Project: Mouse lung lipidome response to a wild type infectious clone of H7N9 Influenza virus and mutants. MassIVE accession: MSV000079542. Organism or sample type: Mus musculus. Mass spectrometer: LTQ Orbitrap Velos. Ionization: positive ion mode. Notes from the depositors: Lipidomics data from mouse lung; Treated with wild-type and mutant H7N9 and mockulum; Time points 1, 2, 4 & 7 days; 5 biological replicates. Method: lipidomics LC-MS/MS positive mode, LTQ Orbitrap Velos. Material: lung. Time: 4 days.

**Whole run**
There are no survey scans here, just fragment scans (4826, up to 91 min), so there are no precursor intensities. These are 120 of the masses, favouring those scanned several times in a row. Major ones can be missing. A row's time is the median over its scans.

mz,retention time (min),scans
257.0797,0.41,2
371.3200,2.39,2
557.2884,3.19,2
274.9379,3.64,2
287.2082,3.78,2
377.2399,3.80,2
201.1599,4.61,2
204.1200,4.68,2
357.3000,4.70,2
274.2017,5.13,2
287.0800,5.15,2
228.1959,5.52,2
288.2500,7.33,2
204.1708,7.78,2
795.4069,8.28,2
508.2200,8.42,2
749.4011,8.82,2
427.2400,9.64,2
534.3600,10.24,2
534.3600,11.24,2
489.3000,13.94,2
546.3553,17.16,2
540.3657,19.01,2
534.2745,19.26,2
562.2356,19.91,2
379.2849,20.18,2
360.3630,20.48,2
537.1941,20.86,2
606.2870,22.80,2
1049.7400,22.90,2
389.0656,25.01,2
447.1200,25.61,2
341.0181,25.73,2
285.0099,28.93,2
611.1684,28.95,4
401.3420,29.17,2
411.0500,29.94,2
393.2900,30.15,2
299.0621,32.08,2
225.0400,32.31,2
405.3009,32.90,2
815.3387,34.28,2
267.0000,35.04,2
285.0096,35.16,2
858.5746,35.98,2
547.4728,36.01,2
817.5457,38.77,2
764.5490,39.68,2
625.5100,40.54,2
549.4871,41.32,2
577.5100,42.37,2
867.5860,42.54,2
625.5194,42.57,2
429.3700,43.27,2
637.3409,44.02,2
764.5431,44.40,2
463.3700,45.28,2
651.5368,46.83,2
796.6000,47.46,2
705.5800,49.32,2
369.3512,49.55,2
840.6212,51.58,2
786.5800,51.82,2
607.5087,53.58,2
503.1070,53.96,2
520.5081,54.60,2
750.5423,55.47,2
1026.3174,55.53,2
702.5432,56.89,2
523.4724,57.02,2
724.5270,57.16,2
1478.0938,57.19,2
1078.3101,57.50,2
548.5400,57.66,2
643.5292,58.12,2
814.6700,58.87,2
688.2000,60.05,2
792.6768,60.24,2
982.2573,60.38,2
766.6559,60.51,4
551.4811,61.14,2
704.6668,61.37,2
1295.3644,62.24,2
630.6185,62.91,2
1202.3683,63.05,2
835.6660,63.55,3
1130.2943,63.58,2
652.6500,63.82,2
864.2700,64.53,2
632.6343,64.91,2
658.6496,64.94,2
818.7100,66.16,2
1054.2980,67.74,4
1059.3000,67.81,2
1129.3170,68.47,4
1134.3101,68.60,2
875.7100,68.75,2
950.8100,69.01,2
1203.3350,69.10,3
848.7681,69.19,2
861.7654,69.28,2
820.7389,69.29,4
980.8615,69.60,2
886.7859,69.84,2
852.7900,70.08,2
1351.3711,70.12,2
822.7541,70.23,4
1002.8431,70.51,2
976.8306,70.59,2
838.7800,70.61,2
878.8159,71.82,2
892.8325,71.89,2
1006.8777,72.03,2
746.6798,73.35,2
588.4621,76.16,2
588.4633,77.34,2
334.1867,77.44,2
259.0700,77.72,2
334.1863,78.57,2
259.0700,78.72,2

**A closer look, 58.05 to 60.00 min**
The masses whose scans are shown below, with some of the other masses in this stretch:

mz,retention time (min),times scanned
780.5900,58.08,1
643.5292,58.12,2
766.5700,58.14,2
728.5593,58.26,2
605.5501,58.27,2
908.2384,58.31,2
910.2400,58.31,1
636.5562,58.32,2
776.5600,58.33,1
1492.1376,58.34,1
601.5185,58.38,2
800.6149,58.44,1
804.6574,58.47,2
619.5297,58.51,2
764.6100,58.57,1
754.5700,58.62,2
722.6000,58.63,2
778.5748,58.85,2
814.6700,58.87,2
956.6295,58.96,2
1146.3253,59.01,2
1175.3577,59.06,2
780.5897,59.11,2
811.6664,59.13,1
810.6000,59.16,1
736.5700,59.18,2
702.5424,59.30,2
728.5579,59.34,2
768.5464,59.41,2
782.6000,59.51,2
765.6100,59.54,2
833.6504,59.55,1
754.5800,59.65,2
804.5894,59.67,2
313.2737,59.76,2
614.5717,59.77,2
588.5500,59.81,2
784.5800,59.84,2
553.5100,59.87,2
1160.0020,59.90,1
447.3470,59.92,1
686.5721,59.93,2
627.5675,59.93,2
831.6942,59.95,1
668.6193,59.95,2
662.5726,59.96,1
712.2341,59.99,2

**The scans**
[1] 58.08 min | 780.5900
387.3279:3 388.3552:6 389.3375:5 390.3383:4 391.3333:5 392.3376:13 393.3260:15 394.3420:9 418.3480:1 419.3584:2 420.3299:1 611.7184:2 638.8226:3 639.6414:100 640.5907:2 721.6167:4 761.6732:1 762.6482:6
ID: Composition C45H83NO7P+; not identified further. A better scan would help confirm this. Some main peaks are unassigned, so the spectrum may be mixed.

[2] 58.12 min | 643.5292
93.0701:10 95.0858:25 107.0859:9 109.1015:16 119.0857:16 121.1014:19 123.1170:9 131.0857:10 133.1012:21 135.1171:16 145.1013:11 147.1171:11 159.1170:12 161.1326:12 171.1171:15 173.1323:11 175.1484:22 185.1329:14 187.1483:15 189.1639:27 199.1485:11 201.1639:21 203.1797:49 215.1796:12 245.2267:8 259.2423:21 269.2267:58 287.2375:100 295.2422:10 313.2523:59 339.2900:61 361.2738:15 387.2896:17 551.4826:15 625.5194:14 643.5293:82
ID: Ion C41H71O5+, likely [M+H]+ of C41H70O5; structure open. Class: Glycerolipids.
Peak formulas, by exact mass: m/z 643.5293 precursor | m/z 625.5194 C41H69O4+ | m/z 551.4826 C38H63O2+ | m/z 387.2896 C25H39O3+ | m/z 361.2738 C23H37O3+ | m/z 339.2900 C21H39O3+ | m/z 313.2523 C22H33O+ | m/z 295.2422 C22H31+ | m/z 287.2375 C20H31O+ | m/z 269.2267 C20H29+ | m/z 259.2423 C19H31+ | m/z 245.2267 C18H29+ | m/z 215.1796 C16H23+ | m/z 203.1797 C15H23+ | m/z 201.1639 C15H21+ | m/z 199.1485 C15H19+ | m/z 189.1639 C14H21+ | m/z 187.1483 C14H19+ | m/z 185.1329 C14H17+ | m/z 175.1484 C13H19+ | m/z 173.1323 C13H17+ | m/z 171.1171 C13H15+ | m/z 161.1326 C12H17+ | m/z 159.1170 C12H15+ | m/z 147.1171 C11H15+ | m/z 145.1013 C11H13+ | m/z 135.1171 C10H15+ | m/z 133.1012 C10H13+ | m/z 131.0857 C10H11+ | m/z 123.1170 C9H15+ | m/z 121.1014 C9H13+ | m/z 119.0857 C9H11+ | m/z 109.1015 C8H13+ | m/z 107.0859 C8H11+ | m/z 95.0858 C7H11+ | m/z 93.0701 C7H9+

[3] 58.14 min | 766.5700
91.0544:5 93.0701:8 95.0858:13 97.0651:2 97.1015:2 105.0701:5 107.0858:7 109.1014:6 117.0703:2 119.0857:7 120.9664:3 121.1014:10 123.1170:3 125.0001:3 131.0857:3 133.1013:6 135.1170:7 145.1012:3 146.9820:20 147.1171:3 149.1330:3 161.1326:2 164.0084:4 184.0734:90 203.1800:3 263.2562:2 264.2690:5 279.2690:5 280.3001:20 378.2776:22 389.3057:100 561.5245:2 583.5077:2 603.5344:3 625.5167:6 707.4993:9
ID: Ion formula probably C44H81NO7P+. A better scan would help confirm this.
Peak formulas, by exact mass: m/z 707.4993 C41H72O7P+ | m/z 625.5167 C34H74O7P+ | m/z 389.3057 C25H41O3+ | m/z 378.2776 C19H41NO4P+ | m/z 280.3001 C19H38N+ | m/z 279.2690 C19H35O+ | m/z 264.2690 C18H34N+ | m/z 184.0734 C5H15NO4P+ | m/z 135.1170 C10H15+ | m/z 133.1013 C10H13+ | m/z 121.1014 C9H13+ | m/z 119.0857 C9H11+ | m/z 109.1014 C8H13+ | m/z 107.0858 C8H11+ | m/z 105.0701 C8H9+ | m/z 95.0858 C7H11+ | m/z 93.0701 C7H9+ | m/z 91.0544 C7H7+

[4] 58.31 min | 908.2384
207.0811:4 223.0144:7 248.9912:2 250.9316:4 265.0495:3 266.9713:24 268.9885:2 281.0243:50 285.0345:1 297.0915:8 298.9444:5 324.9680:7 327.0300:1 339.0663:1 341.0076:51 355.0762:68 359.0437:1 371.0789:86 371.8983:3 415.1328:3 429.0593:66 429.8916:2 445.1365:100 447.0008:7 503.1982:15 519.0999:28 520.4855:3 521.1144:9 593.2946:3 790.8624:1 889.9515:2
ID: Likely siloxane background ion. A better scan would help confirm this.

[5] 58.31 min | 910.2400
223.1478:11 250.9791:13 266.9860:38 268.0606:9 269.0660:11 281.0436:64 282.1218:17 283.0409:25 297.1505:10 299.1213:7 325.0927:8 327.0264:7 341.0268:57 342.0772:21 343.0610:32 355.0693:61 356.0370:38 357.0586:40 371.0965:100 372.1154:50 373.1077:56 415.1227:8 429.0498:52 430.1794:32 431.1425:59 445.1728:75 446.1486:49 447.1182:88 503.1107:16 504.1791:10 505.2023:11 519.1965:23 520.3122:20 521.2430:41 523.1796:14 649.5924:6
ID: Likely siloxane background ion. A better scan would help confirm this.

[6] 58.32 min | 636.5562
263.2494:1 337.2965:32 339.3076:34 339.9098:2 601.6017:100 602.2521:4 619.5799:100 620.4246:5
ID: Composition C39H74NO5+; not identified further. A better scan would help confirm this. Some main peaks are unassigned, so the spectrum may be mixed.

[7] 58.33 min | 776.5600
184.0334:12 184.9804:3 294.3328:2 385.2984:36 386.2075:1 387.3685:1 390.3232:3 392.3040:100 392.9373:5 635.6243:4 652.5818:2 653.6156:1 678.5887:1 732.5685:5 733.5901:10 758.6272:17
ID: Ion formula probably C45H79NO7P+. A better scan would help confirm this.
Peak formulas, by exact mass: m/z 732.5685 C44H79NO5P+ | m/z 385.2984 C25H39NO2+•

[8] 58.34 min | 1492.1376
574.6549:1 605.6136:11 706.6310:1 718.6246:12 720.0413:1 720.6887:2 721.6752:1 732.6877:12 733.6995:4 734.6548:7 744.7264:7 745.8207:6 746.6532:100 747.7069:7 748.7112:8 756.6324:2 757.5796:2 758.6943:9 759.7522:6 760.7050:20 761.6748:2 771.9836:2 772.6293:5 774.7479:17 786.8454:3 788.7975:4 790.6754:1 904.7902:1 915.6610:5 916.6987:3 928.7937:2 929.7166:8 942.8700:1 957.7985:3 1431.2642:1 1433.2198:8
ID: Ion formula probably C82H161N2O16P2+. This ion alone may not settle the call. Some main peaks are unassigned, so the spectrum may be mixed.

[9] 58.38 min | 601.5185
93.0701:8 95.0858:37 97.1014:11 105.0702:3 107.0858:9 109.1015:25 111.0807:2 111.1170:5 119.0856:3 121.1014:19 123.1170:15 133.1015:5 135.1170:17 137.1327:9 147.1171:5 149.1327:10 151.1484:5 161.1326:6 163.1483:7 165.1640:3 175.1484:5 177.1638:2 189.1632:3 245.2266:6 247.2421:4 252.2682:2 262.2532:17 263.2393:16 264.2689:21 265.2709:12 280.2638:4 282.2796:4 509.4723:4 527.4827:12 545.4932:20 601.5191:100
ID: Ion C39H69O4+, likely [M+H-H2O]+ of C39H70O5; structure open.
Peak formulas, by exact mass: m/z 601.5191 precursor | m/z 545.4932 C36H65O3+ | m/z 527.4827 C36H63O2+ | m/z 509.4723 C36H61O+ | m/z 247.2421 C18H31+ | m/z 245.2266 C18H29+ | m/z 189.1632 C14H21+ | m/z 177.1638 C13H21+ | m/z 175.1484 C13H19+ | m/z 165.1640 C12H21+ | m/z 163.1483 C12H19+ | m/z 161.1326 C12H17+ | m/z 151.1484 C11H19+ | m/z 149.1327 C11H17+ | m/z 147.1171 C11H15+ | m/z 137.1327 C10H17+ | m/z 135.1170 C10H15+ | m/z 133.1015 C10H13+ | m/z 123.1170 C9H15+ | m/z 121.1014 C9H13+ | m/z 119.0856 C9H11+ | m/z 111.1170 C8H15+ | m/z 111.0807 C7H11O+ | m/z 109.1015 C8H13+ | m/z 107.0858 C8H11+ | m/z 105.0702 C8H9+ | m/z 97.1014 C7H13+ | m/z 95.0858 C7H11+ | m/z 93.0701 C7H9+

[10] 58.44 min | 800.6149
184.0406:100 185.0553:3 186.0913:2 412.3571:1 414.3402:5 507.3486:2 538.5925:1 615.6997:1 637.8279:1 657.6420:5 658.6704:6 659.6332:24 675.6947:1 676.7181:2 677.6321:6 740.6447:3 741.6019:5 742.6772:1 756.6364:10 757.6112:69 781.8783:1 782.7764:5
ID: Tentatively the lipid PE 40:2 (C45H86NO8P, [M+H]+).
Peak formulas, by exact mass: m/z 757.6112 C44H86O7P+ | m/z 659.6332 C44H83O3+ | m/z 657.6420 C41H85O5+ | m/z 184.0406 C11H6NO2+

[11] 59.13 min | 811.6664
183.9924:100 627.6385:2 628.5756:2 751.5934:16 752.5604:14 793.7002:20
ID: Tentatively the lipid SM 42:3;O2 (C47H91N2O6P, [M+H]+). This ion alone may not settle the call.
Peak formulas, by exact mass: m/z 183.9924 C7H5O4P+•

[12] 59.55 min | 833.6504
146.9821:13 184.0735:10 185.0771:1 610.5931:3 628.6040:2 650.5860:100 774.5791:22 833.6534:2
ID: Ion C47H91N2NaO6P+, likely [M+Na]+ of C47H91N2O6P; structure open. Class: Sphingolipids.
Peak formulas, by exact mass: m/z 833.6534 precursor | m/z 774.5791 C44H82NNaO6P+ | m/z 146.9821 C2H5NaO4P+

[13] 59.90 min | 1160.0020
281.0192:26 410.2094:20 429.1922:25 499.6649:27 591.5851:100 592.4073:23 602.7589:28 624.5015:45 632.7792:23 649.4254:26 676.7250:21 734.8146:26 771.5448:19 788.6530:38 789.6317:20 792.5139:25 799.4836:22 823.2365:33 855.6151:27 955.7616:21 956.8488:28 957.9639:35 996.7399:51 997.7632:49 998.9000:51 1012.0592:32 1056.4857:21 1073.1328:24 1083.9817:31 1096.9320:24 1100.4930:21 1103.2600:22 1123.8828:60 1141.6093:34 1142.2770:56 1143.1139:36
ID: Ion formula probably C70H136NaO10+. This ion alone may not settle the call.

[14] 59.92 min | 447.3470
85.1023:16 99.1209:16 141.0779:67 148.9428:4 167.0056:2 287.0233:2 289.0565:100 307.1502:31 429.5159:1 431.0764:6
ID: Ion formula probably C28H47O4+. A better scan would help confirm this. Some main peaks are unassigned, so the spectrum may be mixed.

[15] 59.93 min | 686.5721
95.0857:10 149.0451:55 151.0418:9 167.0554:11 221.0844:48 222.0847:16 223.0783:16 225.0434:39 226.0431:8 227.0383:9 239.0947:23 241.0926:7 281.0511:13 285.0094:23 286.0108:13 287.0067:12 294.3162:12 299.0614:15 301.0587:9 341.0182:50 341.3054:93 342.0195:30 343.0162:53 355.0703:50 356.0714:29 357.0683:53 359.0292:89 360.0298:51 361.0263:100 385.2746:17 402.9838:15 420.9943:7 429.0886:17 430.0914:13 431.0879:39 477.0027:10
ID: Level 4: C43H76NO5+.
Peak formulas, by exact mass: m/z 385.2746 C25H37O3+ | m/z 341.3054 C21H41O3+ | m/z 294.3162 C20H40N+ | m/z 239.0947 C15H13NO2+• | m/z 221.0844 C15H11NO+• | m/z 149.0451 C5H9O5+ | m/z 95.0857 C7H11+

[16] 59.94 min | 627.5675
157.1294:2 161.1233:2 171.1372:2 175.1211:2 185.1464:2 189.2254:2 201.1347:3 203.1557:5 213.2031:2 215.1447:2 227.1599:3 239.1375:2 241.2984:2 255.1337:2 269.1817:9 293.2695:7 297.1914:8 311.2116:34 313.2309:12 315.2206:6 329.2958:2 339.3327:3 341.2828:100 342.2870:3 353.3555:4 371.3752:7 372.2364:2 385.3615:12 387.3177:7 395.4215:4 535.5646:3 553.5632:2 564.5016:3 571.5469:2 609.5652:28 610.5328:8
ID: Formula candidates: C37H75N2O5+ 0.11. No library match.

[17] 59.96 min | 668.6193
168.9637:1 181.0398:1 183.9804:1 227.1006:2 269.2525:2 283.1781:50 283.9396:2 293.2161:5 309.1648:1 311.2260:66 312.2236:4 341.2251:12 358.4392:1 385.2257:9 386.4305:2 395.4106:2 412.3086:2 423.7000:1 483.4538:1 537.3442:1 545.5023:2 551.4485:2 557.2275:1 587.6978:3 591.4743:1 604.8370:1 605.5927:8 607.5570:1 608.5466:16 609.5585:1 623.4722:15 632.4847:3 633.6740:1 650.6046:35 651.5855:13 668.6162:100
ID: Ion formula probably C41H82NO5+.

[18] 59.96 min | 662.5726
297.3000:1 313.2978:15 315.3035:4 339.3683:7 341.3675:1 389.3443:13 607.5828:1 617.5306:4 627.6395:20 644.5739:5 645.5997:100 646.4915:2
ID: Ion formula probably C41H76NO5+. A better scan would help confirm this. Some main peaks are unassigned, so the spectrum may be mixed.

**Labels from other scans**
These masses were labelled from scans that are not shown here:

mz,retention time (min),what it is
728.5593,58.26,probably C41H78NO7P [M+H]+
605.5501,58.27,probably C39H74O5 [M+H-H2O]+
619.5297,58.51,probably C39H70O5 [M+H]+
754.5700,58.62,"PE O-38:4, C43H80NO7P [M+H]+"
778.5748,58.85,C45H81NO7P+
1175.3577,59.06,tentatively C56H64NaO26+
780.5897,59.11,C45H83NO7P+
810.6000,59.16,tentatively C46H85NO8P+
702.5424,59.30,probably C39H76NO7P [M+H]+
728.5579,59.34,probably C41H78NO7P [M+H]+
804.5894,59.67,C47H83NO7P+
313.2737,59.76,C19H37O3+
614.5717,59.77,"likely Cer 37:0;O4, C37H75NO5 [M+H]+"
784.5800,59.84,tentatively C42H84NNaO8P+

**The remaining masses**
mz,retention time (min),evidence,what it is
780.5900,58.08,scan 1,probably C45H83NO7P+ (the spectrum may be mixed)
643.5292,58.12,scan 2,probably C41H70O5 [M+H]+
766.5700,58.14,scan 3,tentatively C44H81NO7P+
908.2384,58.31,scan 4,probably a siloxane background ion
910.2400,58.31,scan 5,probably a siloxane background ion
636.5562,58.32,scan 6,probably C39H74NO5+ (the spectrum may be mixed)
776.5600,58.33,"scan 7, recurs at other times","tentatively C45H79NO7P+ (perhaps background, or a peak's tail)"
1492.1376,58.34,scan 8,tentatively C82H161N2O16P2+ (the spectrum may be mixed)
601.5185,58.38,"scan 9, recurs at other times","probably C39H70O5 [M+H-H2O]+ (perhaps background, or a peak's tail)"
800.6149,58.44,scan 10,"tentatively PE 40:2, C45H86NO8P [M+H]+"
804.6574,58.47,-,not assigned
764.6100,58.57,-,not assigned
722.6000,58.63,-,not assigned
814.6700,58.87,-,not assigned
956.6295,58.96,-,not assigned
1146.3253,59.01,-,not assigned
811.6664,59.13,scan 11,"tentatively SM 42:3;O2, C47H91N2O6P [M+H]+"
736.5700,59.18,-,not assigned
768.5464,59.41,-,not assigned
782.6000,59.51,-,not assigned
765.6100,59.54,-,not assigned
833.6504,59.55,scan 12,probably C47H91N2O6P [M+Na]+
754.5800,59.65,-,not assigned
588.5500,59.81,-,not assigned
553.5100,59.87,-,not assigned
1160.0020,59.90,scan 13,tentatively C70H136NaO10+
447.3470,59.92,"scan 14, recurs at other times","tentatively C28H47O4+ (the spectrum may be mixed) (perhaps background, or a peak's tail)"
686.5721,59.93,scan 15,C43H76NO5+
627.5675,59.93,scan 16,not assigned
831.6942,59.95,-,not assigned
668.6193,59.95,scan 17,tentatively C41H82NO5+
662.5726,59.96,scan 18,tentatively C41H76NO5+ (the spectrum may be mixed)
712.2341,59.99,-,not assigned